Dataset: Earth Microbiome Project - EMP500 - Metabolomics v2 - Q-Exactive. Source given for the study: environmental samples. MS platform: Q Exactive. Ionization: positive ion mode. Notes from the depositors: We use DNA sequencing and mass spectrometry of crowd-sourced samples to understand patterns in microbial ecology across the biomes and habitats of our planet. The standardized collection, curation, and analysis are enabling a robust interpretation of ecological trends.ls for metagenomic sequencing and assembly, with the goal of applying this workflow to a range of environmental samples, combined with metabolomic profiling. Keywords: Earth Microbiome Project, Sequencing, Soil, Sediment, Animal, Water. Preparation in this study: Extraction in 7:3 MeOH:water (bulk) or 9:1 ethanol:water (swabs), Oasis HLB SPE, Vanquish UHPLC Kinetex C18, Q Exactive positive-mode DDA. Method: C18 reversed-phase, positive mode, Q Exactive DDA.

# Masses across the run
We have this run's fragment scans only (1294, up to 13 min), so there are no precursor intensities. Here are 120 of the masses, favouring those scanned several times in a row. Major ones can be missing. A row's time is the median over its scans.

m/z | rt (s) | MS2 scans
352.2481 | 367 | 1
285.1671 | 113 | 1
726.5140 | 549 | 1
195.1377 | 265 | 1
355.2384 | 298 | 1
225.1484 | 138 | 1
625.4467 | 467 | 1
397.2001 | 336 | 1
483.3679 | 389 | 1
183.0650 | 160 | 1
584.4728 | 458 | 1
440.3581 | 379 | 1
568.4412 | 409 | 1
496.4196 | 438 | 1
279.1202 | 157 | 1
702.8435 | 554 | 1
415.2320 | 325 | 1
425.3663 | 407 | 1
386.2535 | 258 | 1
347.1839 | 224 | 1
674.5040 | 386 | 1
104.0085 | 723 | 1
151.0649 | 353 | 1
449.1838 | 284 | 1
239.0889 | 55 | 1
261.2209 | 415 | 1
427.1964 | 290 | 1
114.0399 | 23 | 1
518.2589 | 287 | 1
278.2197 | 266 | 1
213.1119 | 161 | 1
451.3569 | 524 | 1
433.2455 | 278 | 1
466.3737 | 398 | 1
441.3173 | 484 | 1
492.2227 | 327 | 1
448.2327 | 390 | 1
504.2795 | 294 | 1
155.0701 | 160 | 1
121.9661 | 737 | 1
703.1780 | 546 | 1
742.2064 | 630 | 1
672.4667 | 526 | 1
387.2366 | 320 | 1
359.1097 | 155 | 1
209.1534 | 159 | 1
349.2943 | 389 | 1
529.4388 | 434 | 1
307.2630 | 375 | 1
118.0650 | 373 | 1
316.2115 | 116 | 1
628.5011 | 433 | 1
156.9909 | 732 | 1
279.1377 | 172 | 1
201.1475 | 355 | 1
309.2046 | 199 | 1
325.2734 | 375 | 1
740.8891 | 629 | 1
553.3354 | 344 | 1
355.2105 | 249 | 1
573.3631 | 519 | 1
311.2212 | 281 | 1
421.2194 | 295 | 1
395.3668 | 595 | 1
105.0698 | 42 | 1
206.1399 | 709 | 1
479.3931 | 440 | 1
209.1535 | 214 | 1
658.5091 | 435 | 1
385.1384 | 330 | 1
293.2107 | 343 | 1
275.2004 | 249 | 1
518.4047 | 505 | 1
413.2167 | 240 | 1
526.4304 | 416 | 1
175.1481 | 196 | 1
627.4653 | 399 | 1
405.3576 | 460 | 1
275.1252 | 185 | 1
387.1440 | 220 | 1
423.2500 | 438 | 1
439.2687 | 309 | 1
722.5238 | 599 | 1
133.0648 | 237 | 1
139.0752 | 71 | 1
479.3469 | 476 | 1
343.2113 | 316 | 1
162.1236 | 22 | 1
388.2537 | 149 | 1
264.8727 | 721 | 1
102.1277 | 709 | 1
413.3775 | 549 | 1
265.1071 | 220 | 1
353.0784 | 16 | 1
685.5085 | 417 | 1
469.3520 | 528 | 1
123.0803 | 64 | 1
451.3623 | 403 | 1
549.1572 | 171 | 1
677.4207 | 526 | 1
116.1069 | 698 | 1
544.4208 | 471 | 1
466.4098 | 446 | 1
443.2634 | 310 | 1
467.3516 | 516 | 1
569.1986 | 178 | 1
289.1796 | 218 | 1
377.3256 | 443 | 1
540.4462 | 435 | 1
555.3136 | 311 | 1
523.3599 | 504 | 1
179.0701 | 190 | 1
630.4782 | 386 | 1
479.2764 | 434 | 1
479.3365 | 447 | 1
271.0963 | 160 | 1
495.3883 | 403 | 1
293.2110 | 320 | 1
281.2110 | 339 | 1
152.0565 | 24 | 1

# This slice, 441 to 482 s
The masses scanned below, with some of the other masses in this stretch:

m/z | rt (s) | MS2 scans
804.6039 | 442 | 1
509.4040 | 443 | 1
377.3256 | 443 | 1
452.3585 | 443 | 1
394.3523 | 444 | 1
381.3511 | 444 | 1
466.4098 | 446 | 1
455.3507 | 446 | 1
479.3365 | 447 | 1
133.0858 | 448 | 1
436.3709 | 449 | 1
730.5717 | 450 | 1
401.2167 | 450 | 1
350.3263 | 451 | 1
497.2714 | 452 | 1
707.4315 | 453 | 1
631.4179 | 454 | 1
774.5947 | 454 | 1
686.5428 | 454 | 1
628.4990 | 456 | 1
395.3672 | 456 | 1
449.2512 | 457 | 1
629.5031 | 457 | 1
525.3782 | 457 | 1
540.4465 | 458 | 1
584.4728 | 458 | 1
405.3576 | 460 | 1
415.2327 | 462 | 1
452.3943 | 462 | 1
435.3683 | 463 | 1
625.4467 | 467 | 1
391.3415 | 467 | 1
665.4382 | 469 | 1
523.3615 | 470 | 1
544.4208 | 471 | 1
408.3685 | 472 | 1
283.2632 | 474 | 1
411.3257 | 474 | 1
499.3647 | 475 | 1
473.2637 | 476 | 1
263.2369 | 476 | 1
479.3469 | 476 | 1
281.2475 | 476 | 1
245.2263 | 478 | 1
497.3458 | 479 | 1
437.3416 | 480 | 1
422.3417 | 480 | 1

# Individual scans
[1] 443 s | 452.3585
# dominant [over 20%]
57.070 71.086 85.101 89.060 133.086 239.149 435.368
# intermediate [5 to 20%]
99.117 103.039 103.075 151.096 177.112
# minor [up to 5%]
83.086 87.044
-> Assigned ions: 133.086 C6H13O3+, 89.060 C4H9O2+. Tentative composition C23H50NO7+.
Possible structures for C23H46O7 [M+NH4]+ (probability):
  CCCCCCCCCCCCCOC(=O)COCCOCCOCCOCCO (10%)
  CCCCCCCCCCCCCOCCOCCOCCOCCOCC(=O)O (6%)
  C=CCCCCCCCCCOCCOCCOCCOCCOCCOCCO (4%)
  none of these (80%)

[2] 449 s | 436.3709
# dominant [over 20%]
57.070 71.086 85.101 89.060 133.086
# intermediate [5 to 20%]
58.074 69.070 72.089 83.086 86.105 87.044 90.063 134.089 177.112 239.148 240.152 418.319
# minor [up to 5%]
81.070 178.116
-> Ion C24H51O6+, likely [M+H]+ of C24H50O6; structure open. Likely class: Organooxygen compounds. The selected precursor is its M+1 isotope peak.

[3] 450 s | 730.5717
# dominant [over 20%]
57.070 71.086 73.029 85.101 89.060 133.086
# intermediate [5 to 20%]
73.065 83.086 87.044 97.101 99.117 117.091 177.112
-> By mass alone: 133.086 C6H13O3+, 89.060 C4H9O2+, 85.101 C6H13+, 71.086 C5H11+, 57.070 C4H9+. Commonly read as 133.086 (polyethylene glycol unit), 89.060 (polyethylene glycol unit), though other structures fit.

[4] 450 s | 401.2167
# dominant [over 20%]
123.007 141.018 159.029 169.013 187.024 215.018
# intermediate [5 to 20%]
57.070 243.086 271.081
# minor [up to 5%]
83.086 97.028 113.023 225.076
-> Peaks explained: 187.024 C7H7O6+, 169.013 C7H5O5+, 159.029 C6H7O5+, 141.018 C6H5O4+. Ion C20H33O8+, likely [M+H]+ of C20H32O8; structure open. Likely class: Carboxylic acids and derivatives.

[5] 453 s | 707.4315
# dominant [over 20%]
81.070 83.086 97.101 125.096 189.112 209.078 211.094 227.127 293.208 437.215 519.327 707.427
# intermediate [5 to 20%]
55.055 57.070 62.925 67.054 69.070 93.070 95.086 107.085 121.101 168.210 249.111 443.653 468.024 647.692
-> By mass alone: 125.096 C8H13O+, 107.085 C8H11+, 97.101 C7H13+, 83.086 C6H11+, 81.070 C6H9+.

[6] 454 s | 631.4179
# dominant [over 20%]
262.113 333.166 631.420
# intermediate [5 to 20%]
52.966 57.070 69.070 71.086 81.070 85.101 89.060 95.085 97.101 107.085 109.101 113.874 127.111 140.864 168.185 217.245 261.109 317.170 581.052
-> By mass alone: 127.111 C8H15O+, 109.101 C8H13+, 97.101 C7H13+, 89.060 C4H9O2+, 81.070 C6H9+. Commonly read as 89.060 (polyethylene glycol unit), though other structures fit.

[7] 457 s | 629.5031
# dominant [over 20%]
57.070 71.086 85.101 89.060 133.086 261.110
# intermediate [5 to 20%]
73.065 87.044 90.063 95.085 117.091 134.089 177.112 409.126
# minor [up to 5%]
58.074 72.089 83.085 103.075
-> Ion C32H70NO10+, likely [M+NH4]+ of C32H66O10; structure open. Likely class: Organooxygen compounds. The selected precursor is its M+1 isotope peak.

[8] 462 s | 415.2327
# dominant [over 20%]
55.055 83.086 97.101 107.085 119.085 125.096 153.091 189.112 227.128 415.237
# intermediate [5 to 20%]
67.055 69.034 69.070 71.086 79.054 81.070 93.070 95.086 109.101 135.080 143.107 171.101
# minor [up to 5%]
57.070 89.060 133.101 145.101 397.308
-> Fragment formulas: 125.096 C8H13O+, 97.101 C7H13+. The ion is C21H35O8+.

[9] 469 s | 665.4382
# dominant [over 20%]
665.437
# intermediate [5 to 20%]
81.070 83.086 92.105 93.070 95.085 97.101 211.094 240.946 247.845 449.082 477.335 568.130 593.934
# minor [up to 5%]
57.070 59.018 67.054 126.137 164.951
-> Peaks explained: 477.335 C25H50O6P+, 97.101 C7H13+, 95.085 C7H11+, 93.070 C7H9+, 83.086 C6H11+, 81.070 C6H9+. Tentative composition C34H66O10P+.

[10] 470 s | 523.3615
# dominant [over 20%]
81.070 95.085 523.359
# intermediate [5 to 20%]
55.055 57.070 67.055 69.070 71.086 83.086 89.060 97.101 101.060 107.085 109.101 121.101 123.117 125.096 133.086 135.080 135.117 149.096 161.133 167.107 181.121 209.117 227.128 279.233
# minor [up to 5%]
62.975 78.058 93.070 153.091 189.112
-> Tentative composition C28H52NaO7+. Another ion of the same compound would help confirm this.

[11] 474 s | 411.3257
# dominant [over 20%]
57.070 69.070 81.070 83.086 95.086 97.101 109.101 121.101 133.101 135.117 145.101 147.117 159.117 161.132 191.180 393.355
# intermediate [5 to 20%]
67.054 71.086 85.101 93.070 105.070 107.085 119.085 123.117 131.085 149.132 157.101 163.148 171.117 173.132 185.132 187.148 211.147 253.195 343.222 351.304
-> Peaks explained: 161.132 C12H17+, 147.117 C11H15+, 95.086 C7H11+. Tentative composition C28H43O2+.

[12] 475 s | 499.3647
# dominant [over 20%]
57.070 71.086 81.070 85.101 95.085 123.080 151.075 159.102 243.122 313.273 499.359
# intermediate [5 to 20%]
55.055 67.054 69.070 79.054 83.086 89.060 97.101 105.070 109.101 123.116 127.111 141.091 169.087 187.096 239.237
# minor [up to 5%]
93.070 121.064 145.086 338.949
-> By mass alone: 151.075 C9H11O2+, 123.080 C8H11O+, 95.085 C7H11+, 81.070 C6H9+, 57.070 C4H9+.

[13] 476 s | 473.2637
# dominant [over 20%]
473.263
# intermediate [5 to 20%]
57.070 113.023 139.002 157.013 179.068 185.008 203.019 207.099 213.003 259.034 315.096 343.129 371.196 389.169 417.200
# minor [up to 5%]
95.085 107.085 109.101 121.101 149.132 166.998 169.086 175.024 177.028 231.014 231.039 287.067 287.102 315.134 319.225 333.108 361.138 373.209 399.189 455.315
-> Fragments: 259.034 C8H13NaO6P+, 179.068 C8H12NaO3+. Ion C22H43NaO7P+, likely [M+Na]+ of C22H43O7P; structure open.

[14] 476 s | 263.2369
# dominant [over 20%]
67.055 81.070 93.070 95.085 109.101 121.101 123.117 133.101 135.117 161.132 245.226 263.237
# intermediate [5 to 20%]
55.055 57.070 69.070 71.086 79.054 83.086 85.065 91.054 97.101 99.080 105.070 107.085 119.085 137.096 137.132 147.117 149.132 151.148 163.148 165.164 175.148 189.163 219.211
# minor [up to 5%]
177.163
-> Assigned product ions: 245.226 C18H29+, 95.085 C7H11+, 81.070 C6H9+. The ion is C18H31O+. Likely class: Fatty Acyls.

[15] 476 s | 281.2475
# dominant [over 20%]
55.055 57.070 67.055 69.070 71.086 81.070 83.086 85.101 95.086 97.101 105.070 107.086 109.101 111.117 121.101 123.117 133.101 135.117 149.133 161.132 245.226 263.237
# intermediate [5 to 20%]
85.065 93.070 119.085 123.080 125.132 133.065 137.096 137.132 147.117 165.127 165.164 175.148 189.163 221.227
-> Fragments: 109.101 C8H13+, 97.101 C7H13+, 95.086 C7H11+, 83.086 C6H11+, 81.070 C6H9+, 69.070 C5H9+. The ion is C18H33O2+. Likely class: Fatty Acyls.

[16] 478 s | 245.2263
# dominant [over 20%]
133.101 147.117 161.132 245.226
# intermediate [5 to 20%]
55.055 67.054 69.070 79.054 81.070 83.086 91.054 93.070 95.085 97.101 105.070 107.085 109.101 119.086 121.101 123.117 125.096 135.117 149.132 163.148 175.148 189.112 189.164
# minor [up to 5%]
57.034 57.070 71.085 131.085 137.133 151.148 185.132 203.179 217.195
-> Peaks explained: 161.132 C12H17+, 147.117 C11H15+, 133.101 C10H13+, 119.086 C9H11+, 95.085 C7H11+, 81.070 C6H9+. The ion is C18H29+.

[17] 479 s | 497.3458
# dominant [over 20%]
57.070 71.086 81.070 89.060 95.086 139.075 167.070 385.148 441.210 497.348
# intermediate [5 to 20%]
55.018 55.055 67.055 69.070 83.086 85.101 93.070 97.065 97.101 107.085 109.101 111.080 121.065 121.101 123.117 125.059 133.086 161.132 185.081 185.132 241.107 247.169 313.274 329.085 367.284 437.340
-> By mass alone: 139.075 C8H11O2+, 95.086 C7H11+, 89.060 C4H9O2+, 71.086 C5H11+, 57.070 C4H9+. Commonly read as 89.060 (polyethylene glycol unit), though other structures fit.

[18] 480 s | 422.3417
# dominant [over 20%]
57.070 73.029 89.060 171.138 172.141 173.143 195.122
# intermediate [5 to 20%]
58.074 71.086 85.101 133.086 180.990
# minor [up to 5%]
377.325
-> By mass alone: 171.138 C10H19O2+, 89.060 C4H9O2+, 73.029 C3H5O2+, 71.086 C5H11+, 57.070 C4H9+. Commonly read as 89.060 (polyethylene glycol unit), though other structures fit.

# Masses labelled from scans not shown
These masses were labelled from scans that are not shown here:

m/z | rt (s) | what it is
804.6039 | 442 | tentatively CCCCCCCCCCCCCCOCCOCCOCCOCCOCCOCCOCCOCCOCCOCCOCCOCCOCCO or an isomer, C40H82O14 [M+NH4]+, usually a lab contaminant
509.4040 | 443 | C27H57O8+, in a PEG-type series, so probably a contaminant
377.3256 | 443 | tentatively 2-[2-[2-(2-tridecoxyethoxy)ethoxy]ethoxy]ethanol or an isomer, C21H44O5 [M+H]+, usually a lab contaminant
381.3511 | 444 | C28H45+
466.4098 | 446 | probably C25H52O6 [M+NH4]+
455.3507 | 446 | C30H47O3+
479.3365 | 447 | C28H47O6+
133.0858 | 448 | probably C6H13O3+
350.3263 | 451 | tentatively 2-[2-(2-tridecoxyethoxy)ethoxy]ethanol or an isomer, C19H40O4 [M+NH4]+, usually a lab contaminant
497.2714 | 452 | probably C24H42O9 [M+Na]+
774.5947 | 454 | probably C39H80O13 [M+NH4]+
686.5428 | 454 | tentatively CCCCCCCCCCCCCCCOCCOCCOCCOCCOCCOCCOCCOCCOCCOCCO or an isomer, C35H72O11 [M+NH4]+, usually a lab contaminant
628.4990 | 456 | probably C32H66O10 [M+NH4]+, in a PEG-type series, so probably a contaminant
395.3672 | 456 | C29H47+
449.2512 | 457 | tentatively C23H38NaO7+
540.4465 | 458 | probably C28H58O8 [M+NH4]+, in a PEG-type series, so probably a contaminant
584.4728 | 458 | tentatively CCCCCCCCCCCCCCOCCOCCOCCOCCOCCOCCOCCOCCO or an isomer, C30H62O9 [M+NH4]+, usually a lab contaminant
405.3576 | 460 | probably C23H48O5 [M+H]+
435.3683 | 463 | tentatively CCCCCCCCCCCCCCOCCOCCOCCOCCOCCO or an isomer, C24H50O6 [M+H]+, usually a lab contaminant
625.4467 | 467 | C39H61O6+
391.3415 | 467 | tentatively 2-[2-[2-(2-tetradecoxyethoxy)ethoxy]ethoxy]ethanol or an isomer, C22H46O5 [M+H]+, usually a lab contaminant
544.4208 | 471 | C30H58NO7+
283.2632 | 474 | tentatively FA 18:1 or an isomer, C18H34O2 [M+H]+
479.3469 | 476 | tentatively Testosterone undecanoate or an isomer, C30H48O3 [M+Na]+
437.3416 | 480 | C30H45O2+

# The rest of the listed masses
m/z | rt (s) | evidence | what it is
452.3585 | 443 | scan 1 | tentatively C23H50NO7+
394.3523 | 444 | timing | probably [M+NH4]+ of the molecule that gives 377.3256 (C21H44O5), usually a lab contaminant
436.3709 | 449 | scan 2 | perhaps an isotope peak of C24H51O6+
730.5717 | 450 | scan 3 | unassigned
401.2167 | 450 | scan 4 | probably C20H32O8 [M+H]+
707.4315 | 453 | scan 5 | unassigned
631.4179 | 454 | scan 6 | unassigned
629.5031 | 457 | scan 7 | perhaps an isotope peak of C32H70NO10+
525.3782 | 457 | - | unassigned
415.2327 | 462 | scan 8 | C21H35O8+
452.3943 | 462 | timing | probably [M+NH4]+ of the molecule that gives 435.3683 (tentatively CCCCCCCCCCCCCCOCCOCCOCCOCCOCCO or an isomer), usually a lab contaminant
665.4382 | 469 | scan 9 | tentatively C34H66O10P+
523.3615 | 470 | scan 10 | tentatively C28H52NaO7+
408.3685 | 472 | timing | probably [M+NH4]+ of the molecule that gives 391.3415 (C22H46O5), usually a lab contaminant
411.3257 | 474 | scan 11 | tentatively C28H43O2+
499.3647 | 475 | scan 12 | unassigned
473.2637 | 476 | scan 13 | probably C22H43O7P [M+Na]+
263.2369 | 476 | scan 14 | C18H31O+
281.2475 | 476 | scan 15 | C18H33O2+
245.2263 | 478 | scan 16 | C18H29+
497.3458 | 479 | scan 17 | unassigned
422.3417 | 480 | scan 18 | unassigned

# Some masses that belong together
- At 443 s, 2 masses probably come from one molecule, tentatively 2-[2-[2-(2-tridecoxyethoxy)ethoxy]ethoxy]ethanol or an isomer (C21H44O5), usually a lab contaminant: 377.3256 [M+H]+ and 394.3523 [M+NH4]+.
- At 463 s, 2 masses probably come from one molecule, tentatively CCCCCCCCCCCCCCOCCOCCOCCOCCOCCO or an isomer (C24H50O6), usually a lab contaminant: 435.3683 [M+H]+ and 452.3943 [M+NH4]+.
- At 467 s, 2 masses probably come from one molecule, tentatively 2-[2-[2-(2-tetradecoxyethoxy)ethoxy]ethoxy]ethanol or an isomer (C22H46O5), usually a lab contaminant: 391.3415 [M+H]+ and 408.3685 [M+NH4]+.